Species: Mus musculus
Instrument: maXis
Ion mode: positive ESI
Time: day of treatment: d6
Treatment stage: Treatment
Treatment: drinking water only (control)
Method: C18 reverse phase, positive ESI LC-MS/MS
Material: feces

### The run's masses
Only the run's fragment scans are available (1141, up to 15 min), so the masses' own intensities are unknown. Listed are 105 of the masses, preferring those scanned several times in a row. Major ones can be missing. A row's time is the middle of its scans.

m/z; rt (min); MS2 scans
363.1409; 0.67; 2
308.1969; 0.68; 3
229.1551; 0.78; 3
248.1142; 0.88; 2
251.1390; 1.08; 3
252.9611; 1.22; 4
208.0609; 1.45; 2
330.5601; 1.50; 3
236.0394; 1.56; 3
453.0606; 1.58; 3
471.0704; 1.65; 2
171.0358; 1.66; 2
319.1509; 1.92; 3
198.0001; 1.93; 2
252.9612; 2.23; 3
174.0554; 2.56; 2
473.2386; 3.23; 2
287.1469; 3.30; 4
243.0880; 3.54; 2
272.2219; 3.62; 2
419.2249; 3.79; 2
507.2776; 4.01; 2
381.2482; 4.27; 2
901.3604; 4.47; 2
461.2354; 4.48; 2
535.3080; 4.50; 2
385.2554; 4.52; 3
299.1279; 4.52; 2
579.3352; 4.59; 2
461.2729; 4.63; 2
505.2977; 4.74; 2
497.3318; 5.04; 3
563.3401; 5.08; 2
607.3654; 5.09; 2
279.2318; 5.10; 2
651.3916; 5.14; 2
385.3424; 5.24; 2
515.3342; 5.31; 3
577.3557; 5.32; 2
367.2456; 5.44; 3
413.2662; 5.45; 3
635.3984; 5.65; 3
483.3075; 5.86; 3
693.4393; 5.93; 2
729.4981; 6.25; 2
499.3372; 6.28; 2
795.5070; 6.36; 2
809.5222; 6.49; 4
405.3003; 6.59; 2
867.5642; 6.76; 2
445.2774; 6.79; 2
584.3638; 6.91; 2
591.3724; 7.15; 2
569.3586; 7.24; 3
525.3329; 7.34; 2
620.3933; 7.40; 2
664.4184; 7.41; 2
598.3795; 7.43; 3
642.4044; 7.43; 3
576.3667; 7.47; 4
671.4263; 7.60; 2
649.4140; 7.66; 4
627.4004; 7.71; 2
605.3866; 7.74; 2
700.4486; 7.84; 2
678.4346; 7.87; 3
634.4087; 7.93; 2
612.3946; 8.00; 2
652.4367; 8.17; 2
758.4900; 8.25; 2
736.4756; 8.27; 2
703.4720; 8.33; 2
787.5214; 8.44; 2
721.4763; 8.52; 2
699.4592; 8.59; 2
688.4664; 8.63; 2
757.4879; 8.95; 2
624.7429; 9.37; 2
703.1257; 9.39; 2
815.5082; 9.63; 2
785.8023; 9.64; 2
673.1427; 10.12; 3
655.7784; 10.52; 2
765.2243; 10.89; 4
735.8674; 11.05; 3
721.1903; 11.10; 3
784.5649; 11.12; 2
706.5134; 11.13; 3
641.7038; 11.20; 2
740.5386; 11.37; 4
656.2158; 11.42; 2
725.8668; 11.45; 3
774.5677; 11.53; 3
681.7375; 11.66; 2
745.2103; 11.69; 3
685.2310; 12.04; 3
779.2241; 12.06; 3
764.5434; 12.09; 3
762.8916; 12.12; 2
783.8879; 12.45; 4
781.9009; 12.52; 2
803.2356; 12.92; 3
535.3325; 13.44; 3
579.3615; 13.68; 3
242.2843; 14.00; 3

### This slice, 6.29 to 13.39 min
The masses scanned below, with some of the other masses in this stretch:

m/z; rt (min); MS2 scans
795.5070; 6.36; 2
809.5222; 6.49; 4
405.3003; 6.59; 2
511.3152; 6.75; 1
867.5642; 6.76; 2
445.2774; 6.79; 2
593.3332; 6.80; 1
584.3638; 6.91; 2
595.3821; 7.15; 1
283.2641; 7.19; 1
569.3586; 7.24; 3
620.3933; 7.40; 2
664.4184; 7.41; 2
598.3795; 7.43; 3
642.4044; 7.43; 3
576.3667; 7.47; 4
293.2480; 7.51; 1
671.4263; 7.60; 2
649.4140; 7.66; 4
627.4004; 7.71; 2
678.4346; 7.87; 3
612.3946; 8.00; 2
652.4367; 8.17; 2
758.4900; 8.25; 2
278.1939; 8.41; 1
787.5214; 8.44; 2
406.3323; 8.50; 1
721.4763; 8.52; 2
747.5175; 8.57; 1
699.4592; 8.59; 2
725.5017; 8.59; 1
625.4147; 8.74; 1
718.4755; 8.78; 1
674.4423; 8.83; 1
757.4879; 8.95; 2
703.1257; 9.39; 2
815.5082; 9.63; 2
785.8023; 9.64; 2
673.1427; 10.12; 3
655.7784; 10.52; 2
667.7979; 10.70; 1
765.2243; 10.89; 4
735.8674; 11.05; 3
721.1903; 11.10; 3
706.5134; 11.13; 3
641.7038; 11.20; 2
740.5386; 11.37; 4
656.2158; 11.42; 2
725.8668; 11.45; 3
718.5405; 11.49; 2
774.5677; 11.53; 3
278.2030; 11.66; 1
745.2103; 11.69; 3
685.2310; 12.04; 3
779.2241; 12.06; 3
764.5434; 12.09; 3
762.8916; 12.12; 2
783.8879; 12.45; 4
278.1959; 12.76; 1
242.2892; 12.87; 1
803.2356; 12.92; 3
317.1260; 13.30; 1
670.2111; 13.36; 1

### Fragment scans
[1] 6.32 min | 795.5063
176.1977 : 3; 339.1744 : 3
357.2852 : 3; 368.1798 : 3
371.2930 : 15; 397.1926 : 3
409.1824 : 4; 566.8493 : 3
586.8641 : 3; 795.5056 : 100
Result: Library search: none. No formula scored well.

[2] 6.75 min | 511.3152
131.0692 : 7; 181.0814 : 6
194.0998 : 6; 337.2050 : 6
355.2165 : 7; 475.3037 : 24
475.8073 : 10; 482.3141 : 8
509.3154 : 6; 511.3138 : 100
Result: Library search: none. No formula scored well.

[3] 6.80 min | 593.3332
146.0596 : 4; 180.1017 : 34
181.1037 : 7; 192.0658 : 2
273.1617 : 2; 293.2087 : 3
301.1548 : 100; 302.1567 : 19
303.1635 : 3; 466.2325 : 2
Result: Composition C33H45N4O6+; not identified further. Class: Tetrapyrroles and derivatives.
Peaks: 146.0596 C9H8NO+ | 180.1017 C10H14NO2+ | 301.1548 C17H21N2O3+

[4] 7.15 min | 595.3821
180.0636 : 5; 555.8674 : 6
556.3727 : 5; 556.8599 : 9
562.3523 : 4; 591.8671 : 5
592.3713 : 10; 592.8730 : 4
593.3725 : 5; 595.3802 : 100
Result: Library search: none. No formula scored well.

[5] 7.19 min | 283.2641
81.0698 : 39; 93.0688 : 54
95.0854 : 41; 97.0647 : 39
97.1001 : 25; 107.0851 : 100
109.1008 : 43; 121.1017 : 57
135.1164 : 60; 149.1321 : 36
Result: Composition C18H35O2+; not identified further. Class: Fatty Acyls.
Peaks: 81.0698 C6H9+ | 93.0688 C7H9+ | 95.0854 C7H11+ | 97.0647 C6H9O+ | 97.1001 C7H13+ | 107.0851 C8H11+ | 109.1008 C8H13+ | 121.1017 C9H13+ | 135.1164 C10H15+ | 149.1321 C11H17+

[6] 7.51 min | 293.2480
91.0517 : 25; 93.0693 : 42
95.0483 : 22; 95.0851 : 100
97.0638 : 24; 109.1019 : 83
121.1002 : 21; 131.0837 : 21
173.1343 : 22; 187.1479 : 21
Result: Composition C19H33O2+; not identified further.
Peaks: 93.0693 C7H9+ | 95.0483 C6H7O+ | 95.0851 C7H11+ | 97.0638 C6H9O+ | 109.1019 C8H13+ | 121.1002 C9H13+

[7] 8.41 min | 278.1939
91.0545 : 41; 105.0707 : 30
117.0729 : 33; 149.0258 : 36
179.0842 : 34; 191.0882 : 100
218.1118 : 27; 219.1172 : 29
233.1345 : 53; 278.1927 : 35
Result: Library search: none. Candidate ion formulas, none certain: C17H28NS+, score 0.63. The first would be C17H27NS as [M+H]+. Under C17H28NS+: fragments: 233.1345 C15H21S+, 191.0882 C12H15S+, 117.0729 C6H13S+, 105.0707 C8H9+, 91.0545 C7H7+.

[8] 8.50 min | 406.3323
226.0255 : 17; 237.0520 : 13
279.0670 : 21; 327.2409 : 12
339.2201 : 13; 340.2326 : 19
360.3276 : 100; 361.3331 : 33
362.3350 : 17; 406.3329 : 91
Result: Composition C25H44NO3+; not identified further.

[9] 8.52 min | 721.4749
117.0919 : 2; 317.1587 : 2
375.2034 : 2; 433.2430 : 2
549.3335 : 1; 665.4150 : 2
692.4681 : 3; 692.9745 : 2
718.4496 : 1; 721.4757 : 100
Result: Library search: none. No formula scored well.

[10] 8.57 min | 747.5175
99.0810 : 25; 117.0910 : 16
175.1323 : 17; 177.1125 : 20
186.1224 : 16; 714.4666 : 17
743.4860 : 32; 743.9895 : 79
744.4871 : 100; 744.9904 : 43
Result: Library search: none. No formula scored well. By mass alone: 117.0910 C6H13O2+, 99.0810 C6H11O+.

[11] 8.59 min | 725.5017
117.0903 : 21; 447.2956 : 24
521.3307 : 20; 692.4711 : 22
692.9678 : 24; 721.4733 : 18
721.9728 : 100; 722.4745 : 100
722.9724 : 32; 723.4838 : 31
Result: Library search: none. No formula scored well.

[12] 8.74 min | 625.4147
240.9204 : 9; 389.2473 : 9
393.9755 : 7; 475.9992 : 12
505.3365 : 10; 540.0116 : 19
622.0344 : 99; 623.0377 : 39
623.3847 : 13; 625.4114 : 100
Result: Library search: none. No formula scored well.

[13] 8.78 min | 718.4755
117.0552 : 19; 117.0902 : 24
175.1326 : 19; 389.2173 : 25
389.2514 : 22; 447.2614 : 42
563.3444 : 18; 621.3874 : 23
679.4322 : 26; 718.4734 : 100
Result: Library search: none. No formula scored well. By mass alone: 117.0552 C5H9O3+.

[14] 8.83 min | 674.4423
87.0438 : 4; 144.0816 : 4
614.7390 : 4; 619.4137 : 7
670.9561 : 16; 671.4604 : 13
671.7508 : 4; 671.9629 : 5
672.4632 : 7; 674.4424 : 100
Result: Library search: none. No formula scored well. By mass alone: 87.0438 C4H7O2+.

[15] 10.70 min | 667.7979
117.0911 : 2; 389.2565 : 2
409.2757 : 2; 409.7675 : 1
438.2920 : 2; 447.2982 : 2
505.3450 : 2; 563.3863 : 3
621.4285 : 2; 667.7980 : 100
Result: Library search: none. No formula scored well. By mass alone: 117.0911 C6H13O2+.

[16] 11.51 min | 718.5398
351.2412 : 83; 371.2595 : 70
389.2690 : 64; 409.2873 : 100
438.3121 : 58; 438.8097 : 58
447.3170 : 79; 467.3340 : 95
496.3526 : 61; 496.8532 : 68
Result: Ion formula probably C39H77NO8P+. A better scan would help confirm this.

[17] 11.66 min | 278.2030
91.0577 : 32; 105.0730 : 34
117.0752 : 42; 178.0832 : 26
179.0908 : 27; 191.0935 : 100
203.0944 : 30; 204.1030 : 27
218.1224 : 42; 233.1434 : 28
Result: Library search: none. No formula scored well.

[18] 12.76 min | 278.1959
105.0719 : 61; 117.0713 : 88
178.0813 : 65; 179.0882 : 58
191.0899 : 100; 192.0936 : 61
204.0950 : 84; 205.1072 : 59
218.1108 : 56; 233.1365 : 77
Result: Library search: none. No formula scored well.

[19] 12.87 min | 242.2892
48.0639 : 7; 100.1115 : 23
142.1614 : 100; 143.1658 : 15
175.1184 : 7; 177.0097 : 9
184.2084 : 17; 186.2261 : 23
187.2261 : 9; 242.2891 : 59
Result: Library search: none. No formula scored well. Precursor loses C4H8 to 186.2261.

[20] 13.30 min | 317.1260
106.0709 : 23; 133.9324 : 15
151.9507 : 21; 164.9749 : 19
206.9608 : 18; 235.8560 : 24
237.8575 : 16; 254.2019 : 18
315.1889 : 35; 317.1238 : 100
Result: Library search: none. No formula scored well.

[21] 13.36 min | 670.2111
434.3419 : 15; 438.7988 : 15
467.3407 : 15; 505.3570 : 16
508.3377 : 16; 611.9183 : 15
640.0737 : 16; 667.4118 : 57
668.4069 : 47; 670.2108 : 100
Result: Ion formula probably C32H33N5NaO10+. Much of the strong signal is not assigned to this ion.

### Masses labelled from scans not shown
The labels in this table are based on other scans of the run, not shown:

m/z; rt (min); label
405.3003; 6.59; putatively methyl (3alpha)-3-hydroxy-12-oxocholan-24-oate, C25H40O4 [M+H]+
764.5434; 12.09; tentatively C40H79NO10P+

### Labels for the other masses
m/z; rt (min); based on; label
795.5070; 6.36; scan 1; unknown
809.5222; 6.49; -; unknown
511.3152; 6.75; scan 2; unknown
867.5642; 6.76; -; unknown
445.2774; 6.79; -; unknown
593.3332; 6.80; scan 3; C33H45N4O6+
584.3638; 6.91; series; likely an ethoxylated polymer, in a series 44.026 Da apart in neutral mass
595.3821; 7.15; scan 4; unknown
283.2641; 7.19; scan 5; C18H35O2+
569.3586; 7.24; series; likely an ethoxylated polymer, in a series 44.026 Da apart in neutral mass
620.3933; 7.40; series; likely an ethoxylated polymer, in a series 44.026 Da apart in neutral mass
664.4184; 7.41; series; likely an ethoxylated polymer, in a series 44.026 Da apart in neutral mass
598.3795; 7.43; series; likely an ethoxylated polymer, in a series 44.026 Da apart in neutral mass
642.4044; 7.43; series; likely an ethoxylated polymer, in a series 44.026 Da apart in neutral mass
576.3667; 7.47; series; likely an ethoxylated polymer, in a series 44.026 Da apart in neutral mass
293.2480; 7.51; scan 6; C19H33O2+
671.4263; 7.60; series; likely an ethoxylated polymer, in a series 44.026 Da apart in neutral mass
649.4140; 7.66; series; likely an ethoxylated polymer, in a series 44.026 Da apart in neutral mass
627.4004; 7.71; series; likely an ethoxylated polymer, in a series 44.026 Da apart in neutral mass
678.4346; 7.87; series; likely an ethoxylated polymer, in a series 44.026 Da apart in neutral mass
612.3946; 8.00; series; likely an ethoxylated polymer, in a series 44.026 Da apart in neutral mass
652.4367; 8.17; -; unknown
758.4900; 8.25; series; likely an ethoxylated polymer, in a series 44.026 Da apart in neutral mass
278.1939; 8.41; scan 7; unknown
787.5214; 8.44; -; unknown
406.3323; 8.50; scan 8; probably C25H44NO3+
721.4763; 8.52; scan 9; unknown
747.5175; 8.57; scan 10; unknown
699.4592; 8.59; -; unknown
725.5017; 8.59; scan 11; unknown
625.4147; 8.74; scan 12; unknown
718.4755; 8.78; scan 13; unknown
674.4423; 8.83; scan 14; unknown
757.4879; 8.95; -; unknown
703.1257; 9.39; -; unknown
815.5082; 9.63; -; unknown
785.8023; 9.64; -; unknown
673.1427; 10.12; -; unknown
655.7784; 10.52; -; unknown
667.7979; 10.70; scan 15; unknown
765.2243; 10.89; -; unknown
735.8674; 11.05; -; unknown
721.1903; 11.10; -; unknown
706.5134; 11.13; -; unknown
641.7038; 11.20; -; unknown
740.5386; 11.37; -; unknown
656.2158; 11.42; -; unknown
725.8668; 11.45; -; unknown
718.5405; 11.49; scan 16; tentatively C39H77NO8P+
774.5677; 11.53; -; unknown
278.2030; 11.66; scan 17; unknown
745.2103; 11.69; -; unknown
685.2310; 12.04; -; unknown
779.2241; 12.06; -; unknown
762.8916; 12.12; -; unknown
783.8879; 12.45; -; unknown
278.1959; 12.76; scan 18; unknown
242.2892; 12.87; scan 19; unknown
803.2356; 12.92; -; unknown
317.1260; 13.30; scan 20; unknown
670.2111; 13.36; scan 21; tentatively C32H33N5NaO10+ (the spectrum may be mixed)